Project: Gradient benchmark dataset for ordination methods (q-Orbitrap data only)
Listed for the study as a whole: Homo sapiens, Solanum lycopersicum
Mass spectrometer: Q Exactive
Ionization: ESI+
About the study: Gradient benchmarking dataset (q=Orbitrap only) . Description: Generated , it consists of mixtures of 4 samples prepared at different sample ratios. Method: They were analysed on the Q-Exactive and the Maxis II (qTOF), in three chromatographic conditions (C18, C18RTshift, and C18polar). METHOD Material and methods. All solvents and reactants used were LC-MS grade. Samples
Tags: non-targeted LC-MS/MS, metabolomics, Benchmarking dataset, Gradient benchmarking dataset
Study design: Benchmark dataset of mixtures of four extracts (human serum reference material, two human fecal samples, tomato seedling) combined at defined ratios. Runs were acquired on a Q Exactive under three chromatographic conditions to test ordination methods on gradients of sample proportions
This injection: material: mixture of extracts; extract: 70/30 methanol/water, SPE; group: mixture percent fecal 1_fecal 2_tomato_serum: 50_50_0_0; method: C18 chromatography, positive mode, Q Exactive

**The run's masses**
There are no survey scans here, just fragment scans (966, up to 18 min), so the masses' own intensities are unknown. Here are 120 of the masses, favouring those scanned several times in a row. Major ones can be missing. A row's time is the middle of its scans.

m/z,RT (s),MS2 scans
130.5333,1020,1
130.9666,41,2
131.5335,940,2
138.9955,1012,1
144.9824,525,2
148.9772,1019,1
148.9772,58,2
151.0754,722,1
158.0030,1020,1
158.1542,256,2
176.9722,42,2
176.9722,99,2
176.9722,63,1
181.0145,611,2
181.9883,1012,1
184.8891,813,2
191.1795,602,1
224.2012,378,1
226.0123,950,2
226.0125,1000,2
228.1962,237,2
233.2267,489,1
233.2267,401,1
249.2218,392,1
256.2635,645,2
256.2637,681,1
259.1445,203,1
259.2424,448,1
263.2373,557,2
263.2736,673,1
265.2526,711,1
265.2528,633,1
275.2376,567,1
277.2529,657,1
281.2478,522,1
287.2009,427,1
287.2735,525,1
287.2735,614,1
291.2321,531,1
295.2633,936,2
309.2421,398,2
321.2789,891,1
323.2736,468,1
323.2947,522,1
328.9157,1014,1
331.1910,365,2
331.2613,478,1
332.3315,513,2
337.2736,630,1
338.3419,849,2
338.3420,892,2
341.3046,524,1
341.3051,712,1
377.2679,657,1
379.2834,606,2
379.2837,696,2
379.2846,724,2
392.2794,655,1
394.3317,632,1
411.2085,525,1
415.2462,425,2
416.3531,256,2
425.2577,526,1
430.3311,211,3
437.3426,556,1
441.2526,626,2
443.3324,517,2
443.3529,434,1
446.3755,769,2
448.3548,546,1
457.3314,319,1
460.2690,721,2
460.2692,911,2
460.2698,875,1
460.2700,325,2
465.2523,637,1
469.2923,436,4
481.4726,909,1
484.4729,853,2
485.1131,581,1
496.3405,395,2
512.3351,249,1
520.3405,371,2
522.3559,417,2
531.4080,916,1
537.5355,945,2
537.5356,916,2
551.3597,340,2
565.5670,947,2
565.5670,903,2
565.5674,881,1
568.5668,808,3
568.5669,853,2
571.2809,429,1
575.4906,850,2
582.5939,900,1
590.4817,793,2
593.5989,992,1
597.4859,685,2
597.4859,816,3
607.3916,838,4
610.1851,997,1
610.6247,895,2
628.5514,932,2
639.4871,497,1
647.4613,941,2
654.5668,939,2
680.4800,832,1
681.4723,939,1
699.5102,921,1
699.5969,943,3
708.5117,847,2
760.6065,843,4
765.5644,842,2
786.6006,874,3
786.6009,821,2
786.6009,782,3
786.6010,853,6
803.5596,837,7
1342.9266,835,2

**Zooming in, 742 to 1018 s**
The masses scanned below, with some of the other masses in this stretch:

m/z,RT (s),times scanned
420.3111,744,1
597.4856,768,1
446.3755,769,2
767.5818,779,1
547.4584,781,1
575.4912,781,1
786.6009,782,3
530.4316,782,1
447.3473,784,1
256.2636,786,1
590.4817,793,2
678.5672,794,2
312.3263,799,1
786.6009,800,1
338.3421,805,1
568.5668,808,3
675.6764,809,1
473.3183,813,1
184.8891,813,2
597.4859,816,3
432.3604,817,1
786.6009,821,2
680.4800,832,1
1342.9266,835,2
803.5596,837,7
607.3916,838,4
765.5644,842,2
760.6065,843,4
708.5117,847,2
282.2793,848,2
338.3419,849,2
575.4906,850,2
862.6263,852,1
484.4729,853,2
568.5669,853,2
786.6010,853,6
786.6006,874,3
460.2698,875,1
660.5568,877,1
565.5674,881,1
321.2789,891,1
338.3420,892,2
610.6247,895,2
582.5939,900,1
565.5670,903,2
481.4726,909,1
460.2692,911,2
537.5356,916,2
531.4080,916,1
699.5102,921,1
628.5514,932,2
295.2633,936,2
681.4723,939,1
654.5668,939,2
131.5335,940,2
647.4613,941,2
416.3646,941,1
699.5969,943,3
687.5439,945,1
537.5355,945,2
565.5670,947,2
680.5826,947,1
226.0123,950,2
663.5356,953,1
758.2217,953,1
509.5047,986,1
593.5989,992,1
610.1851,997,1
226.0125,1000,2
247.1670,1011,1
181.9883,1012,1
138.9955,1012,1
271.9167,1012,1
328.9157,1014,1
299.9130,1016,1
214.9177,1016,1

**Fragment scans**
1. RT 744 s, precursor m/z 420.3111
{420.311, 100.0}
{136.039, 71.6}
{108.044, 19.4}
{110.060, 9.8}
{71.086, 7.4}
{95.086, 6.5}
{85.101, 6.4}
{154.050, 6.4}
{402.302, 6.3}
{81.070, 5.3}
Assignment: Ion formula C25H42NO4+; adduct and structure open. Confidence 1.00. Class: Benzene and substituted derivatives.

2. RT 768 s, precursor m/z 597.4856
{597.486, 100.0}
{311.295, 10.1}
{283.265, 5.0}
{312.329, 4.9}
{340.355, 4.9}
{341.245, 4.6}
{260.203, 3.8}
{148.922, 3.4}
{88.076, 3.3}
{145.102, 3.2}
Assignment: Ion formula C37H66NaO4+; adduct and structure open. Another ion of the same compound would help confirm this.

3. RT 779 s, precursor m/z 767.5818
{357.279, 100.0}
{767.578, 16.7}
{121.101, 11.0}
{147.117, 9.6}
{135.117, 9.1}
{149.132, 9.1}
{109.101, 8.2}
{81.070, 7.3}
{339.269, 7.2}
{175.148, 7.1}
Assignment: [M+H]+ of C48H78O7; a weak lead is CC(CCC(=O)OC1CCC2(C)C(CCC3C2CC(O)C2(C)C(C(C)CCC(=O)O)CCC32)C1)C1CCC2C3CCC4CC(O)CCC4(C)C3CC(O)C12C or something close to it. Confidence 0.50. Class: Steroids and steroid derivatives.

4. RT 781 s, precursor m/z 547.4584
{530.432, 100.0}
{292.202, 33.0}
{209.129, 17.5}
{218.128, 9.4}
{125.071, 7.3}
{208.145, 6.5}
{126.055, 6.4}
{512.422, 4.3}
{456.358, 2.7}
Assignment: Ion formula probably C32H59N4O3+. Confidence 0.82.

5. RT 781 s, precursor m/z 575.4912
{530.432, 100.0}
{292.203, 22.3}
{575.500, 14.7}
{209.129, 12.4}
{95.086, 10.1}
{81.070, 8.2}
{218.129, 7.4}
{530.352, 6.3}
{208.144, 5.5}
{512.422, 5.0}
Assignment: Mass differences fit C2H7N to 530.432. Fragments with one fitting formula: 95.086 C7H11+, 81.070 C6H9+. Formula: undetermined. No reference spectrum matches.

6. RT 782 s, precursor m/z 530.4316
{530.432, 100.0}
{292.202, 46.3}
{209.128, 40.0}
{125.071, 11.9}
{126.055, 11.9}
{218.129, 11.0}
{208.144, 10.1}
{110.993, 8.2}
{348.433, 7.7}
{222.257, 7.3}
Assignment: Ion formula probably C32H56N3O3+. Another ion of the same compound would help confirm this. Confidence 0.80.

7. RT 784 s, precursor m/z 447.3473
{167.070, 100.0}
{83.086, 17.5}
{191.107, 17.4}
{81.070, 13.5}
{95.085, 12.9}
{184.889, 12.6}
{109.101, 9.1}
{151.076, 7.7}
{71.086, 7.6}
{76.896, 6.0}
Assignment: Ion formula C28H47O4+; adduct and structure open. Confidence 0.91.

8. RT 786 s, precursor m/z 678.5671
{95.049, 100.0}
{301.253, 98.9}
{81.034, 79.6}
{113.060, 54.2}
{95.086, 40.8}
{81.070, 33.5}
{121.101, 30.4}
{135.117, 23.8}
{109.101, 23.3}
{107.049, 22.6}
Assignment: Ion formula probably C41H76NO6+. This spectrum alone may not be enough to confirm it. Confidence 0.60.

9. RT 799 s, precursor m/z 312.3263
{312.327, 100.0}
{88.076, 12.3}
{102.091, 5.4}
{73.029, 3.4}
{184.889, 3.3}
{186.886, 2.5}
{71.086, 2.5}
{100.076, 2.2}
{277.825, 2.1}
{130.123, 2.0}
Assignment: C20H42NO+; most likely C20H41NO as [M+H]+. No structure assigned. Confidence 0.95.

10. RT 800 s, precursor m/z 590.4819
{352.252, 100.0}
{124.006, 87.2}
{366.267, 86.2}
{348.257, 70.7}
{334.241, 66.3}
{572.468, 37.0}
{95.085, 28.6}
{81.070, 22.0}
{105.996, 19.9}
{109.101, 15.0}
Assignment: Level 3: C33H67NO5S | [M+H]+ | CCCCCCCCCCCCCCCC(O)C(CS(=O)(=O)O)NC(=O)CCCCCCCCCCCCCC or isomer Branching and double-bond position are not determined by this spectrum.

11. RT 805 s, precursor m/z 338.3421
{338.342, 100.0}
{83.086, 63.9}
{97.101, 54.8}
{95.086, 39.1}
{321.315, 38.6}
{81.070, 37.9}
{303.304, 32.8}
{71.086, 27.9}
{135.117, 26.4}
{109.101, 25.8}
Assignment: Ion formula C22H44NO+; adduct and structure open. May be an in-source fragment. Confidence 1.00.

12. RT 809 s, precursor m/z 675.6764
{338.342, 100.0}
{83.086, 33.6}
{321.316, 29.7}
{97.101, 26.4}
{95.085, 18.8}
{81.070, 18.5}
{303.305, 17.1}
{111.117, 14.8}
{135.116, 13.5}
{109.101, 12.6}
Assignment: Ion formula C44H87N2O2+; adduct and structure open. Confidence 0.99. Class: Fatty Acyls.

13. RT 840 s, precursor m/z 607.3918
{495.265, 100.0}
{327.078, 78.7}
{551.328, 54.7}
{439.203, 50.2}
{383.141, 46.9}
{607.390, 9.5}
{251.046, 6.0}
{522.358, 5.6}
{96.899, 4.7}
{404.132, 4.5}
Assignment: C38H56O4P+; most likely C38H55O4P as [M+H]+. No structure assigned. Confidence 0.96. Class: Organic phosphoric acids and derivatives.
Structure candidates for C38H55O4P [M+H]+, most likely first:
- CC(C)(C)c1ccc(OP(=O)(Oc2ccc(C(C)(C)C)cc2C(C)(C)C)Oc2ccc(C(C)(C)C)cc2C(C)(C)C)cc1 (in silico), p=15%
- (2-tert-butylphenyl) bis(2,4-ditert-butylphenyl) phosphate, CC(C)(C)c1ccc(OP(=O)(Oc2ccccc2C(C)(C)C)Oc2ccc(C(C)(C)C)cc2C(C)(C)C)c(C(C)(C)C)c1, p=14%
- something else, p=71%

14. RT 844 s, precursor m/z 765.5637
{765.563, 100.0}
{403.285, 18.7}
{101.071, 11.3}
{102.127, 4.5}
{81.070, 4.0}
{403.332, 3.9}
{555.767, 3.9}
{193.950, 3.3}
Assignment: Fragments with one fitting formula: 102.127 C6H16N+, 101.071 C4H9N2O+, 81.070 C6H9+. Formula: undetermined. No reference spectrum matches.

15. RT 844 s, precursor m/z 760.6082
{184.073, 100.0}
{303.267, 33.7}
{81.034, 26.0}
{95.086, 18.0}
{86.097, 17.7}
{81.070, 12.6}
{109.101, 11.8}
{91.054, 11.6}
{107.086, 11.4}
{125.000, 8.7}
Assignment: Fragments with one fitting formula: 109.101 C8H13+, 95.086 C7H11+, 86.097 C5H12N+, 81.070 C6H9+, 81.034 C5H5O+. Formula: undetermined. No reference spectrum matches.

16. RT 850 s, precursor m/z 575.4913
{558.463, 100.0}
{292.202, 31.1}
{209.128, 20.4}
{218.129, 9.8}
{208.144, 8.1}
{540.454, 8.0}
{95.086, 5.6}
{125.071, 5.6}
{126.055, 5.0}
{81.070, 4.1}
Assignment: Mass differences fit NH3 to 558.463. C34H63N4O3+; most likely C34H59N3O3 as [M+NH4]+. No structure assigned. Confidence 0.90.
Structure candidates for C34H59N3O3 [M+NH4]+, most likely first:
- CCCCCCCCCCCCCCCCCC(=O)Nc1cc(NC(=O)C(C)(C)C)cc(NC(=O)C(C)(C)C)c1 (in silico), p=17%
- something else, p=83%

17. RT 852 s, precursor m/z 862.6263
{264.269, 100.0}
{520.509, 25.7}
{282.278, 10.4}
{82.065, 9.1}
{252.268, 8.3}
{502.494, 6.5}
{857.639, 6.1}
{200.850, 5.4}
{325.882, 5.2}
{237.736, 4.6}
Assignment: C46H88NO13+; most likely C46H87NO13 as [M+H]+. No structure assigned. Confidence 0.96.

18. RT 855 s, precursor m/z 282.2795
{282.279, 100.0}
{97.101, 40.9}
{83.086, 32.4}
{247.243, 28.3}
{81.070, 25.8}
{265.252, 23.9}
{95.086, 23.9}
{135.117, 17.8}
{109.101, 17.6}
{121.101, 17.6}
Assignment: Mass differences fit NH3 to 265.252, H2O + NH3 to 247.243. A weak lead: FA 18:1 amide, C18H35NO, [M+H]+. Confidence 0.51.

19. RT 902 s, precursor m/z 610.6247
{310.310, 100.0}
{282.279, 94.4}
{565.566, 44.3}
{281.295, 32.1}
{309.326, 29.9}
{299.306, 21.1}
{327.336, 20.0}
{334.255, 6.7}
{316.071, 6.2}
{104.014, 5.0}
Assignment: Mass differences fit C2H7N to 565.566. Tentative formulas, best first: C38H80N3O2+ 0.82. Top candidate: [M+H]+ of C38H79N3O2. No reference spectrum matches.

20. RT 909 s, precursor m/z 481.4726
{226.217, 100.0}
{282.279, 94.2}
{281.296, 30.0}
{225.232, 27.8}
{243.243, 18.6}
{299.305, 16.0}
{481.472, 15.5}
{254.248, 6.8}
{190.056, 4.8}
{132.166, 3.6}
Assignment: C30H61N2O2+; most likely C30H60N2O2 as [M+H]+. No structure assigned. Confidence 0.96.
Structure candidates for C30H60N2O2 [M+H]+, most likely first:
- CCCCCCCCCCCCCCCC(=O)NCCNC(=O)CCCCCCCCCCC (in silico), p=18%
- something else, p=82%

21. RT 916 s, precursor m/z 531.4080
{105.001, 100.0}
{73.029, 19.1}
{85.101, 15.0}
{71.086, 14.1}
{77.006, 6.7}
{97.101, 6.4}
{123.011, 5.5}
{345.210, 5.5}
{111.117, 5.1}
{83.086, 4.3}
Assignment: Level 3: C30H58O5S | [M+H]+ | CCCCCCCCCCCCOC(=O)CCSCCC(=O)OCCCCCCC(O)CCCCC or isomer Chain isomers are possible. (Organic acids and derivatives > Carboxylic acids and derivatives)

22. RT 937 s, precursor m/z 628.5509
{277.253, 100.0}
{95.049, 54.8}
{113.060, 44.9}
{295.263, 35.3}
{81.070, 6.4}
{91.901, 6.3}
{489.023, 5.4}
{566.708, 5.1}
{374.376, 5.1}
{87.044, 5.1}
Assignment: C37H74NO6+; most likely C37H70O6 as [M+NH4]+. No structure assigned. Confidence 0.85.

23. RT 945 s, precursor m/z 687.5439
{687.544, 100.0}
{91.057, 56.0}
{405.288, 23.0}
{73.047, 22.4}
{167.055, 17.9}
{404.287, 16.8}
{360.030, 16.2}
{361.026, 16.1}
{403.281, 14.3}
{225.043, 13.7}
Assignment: Formula: undetermined. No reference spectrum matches.

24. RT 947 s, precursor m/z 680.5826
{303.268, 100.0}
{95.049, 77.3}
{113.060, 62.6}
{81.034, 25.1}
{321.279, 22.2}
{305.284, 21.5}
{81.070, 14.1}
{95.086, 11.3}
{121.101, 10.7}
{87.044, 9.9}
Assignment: Ion formula probably C41H78NO6+. Another ion of the same compound would help confirm this. Confidence 0.57.

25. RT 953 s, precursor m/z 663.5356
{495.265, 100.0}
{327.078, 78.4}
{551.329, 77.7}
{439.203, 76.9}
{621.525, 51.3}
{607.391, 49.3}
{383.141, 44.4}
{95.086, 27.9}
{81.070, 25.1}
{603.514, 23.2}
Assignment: Mass differences fit C2H2O to 621.525, C2H4O2 to 603.514. Ion formula probably C44H71O4+. Some main peaks are unassigned, so the spectrum may be mixed.

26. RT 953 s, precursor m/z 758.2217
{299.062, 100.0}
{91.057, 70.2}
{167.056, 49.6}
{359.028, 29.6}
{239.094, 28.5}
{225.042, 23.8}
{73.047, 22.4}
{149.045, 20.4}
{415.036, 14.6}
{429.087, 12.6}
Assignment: Likely siloxane background ion. Confidence 0.95.

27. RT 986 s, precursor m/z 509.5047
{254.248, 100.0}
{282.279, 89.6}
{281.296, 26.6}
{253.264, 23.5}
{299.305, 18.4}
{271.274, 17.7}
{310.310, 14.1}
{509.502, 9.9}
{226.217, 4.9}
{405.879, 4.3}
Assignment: C32H65N2O2+; most likely C32H64N2O2 as [M+H]+. No structure assigned. Confidence 0.92. Class: Fatty Acyls.
Structure candidates for C32H64N2O2 [M+H]+, most likely first:
- N-[2-(tetradecanoylamino)ethyl]hexadecanamide, CCCCCCCCCCCCCCCC(=O)NCCNC(=O)CCCCCCCCCCCCC, p=50%
- something else, p=50%

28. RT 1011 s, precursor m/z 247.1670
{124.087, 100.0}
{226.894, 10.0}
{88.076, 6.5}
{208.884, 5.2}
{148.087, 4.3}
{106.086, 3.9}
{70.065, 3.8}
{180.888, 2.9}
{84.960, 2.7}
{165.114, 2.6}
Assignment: Ion formula C12H19N6+; adduct and structure open. Confidence 0.97.

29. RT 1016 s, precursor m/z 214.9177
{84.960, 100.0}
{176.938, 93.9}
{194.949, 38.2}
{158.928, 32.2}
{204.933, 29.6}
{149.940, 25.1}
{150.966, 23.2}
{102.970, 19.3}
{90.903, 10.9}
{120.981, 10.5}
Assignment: Likely inorganic or metal-containing ion. Confidence 0.80.

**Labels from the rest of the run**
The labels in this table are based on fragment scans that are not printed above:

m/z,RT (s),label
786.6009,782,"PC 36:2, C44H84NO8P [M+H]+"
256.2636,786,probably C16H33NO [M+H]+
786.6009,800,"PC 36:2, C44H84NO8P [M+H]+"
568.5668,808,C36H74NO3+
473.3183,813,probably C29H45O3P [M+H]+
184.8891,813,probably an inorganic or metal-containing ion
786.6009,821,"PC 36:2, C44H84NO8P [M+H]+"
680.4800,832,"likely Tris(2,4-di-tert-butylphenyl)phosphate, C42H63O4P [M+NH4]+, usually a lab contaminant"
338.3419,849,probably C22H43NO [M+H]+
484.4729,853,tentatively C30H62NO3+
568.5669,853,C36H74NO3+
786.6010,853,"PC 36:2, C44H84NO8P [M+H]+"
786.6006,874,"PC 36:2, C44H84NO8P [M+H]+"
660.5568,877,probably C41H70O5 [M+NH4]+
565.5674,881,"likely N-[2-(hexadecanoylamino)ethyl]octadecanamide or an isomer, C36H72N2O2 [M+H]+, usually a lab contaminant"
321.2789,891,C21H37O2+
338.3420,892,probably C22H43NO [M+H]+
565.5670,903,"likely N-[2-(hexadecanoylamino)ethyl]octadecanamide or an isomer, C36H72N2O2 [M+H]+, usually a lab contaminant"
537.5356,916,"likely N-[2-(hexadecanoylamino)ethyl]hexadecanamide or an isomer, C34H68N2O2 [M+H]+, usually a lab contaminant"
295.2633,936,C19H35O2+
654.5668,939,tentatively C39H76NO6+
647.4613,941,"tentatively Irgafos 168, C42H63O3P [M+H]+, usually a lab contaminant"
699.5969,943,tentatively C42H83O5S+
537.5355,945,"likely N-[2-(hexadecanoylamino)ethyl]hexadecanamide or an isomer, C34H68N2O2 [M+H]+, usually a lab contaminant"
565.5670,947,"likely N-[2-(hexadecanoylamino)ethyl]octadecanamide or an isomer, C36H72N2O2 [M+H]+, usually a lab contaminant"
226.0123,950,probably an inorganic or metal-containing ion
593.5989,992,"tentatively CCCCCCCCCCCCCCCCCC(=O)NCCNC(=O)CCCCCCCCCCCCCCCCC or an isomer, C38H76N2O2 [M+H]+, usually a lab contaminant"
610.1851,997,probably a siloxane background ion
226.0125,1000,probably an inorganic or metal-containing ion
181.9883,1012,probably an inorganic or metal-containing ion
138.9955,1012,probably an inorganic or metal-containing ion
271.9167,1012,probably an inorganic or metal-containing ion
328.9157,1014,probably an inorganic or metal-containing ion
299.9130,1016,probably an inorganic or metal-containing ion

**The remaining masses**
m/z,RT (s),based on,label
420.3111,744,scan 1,C25H42NO4+
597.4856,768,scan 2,probably C37H66NaO4+
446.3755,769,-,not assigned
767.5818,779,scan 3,"tentatively CC(CCC(=O)OC1CCC2(C)C(CCC3C2CC(O)C2(C)C(C(C)CCC(=O)O)CCC32)C1)C1CCC2C3CCC4CC(O)CCC4(C)C3CC(O)C12C or an isomer, C48H78O7 [M+H]+"
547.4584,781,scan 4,tentatively C32H59N4O3+
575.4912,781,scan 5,not assigned
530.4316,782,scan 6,tentatively C32H56N3O3+
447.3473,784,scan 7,C28H47O4+
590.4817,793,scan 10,"tentatively CCCCCCCCCCCCCCCC(O)C(CS(=O)(=O)O)NC(=O)CCCCCCCCCCCCCC or an isomer, C33H67NO5S [M+H]+"
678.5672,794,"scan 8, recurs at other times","tentatively C41H76NO6+ (perhaps background, or a peak's tail)"
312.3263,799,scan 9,probably C20H41NO [M+H]+
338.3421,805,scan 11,C22H44NO+
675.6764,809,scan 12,C44H87N2O2+
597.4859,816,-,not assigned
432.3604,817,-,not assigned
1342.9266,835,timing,"probably [2M+NH4]+ of the molecule that gives 680.4800 (likely Tris(2,4-di-tert-butylphenyl)phosphate), usually a lab contaminant"
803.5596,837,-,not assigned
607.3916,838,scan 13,probably C38H55O4P [M+H]+
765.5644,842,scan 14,not assigned
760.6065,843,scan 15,not assigned
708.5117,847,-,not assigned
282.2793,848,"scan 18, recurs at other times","tentatively FA 18:1 amide, C18H35NO [M+H]+, usually a lab contaminant (perhaps background, or a peak's tail)"
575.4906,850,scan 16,probably C34H59N3O3 [M+NH4]+
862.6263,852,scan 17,probably C46H87NO13 [M+H]+
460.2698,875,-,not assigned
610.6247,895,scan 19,not assigned
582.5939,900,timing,"probably [M+NH4]+ of the molecule that gives 565.5670 (likely N-[2-(hexadecanoylamino)ethyl]octadecanamide or an isomer), usually a lab contaminant"
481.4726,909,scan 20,probably C30H60N2O2 [M+H]+
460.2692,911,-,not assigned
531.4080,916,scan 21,"tentatively CCCCCCCCCCCCOC(=O)CCSCCC(=O)OCCCCCCC(O)CCCCC or an isomer, C30H58O5S [M+H]+, usually a lab contaminant"
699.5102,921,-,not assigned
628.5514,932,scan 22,probably C37H70O6 [M+NH4]+
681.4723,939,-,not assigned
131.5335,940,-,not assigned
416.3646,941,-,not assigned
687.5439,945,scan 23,not assigned
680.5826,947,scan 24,tentatively C41H78NO6+
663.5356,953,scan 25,tentatively C44H71O4+ (the spectrum may be mixed)
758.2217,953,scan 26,probably a siloxane background ion
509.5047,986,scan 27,probably C32H64N2O2 [M+H]+
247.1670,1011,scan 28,C12H19N6+
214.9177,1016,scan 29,probably an inorganic or metal-containing ion

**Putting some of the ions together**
- At 832 s, 2 masses probably come from one molecule, likely Tris(2,4-di-tert-butylphenyl)phosphate (C42H63O4P), usually a lab contaminant: 680.4800 [M+NH4]+ and 1342.9266 [2M+NH4]+.
- At 903 s, 2 masses probably come from one molecule, likely N-[2-(hexadecanoylamino)ethyl]octadecanamide or an isomer (C36H72N2O2), usually a lab contaminant: 565.5670 [M+H]+ and 582.5939 [M+NH4]+.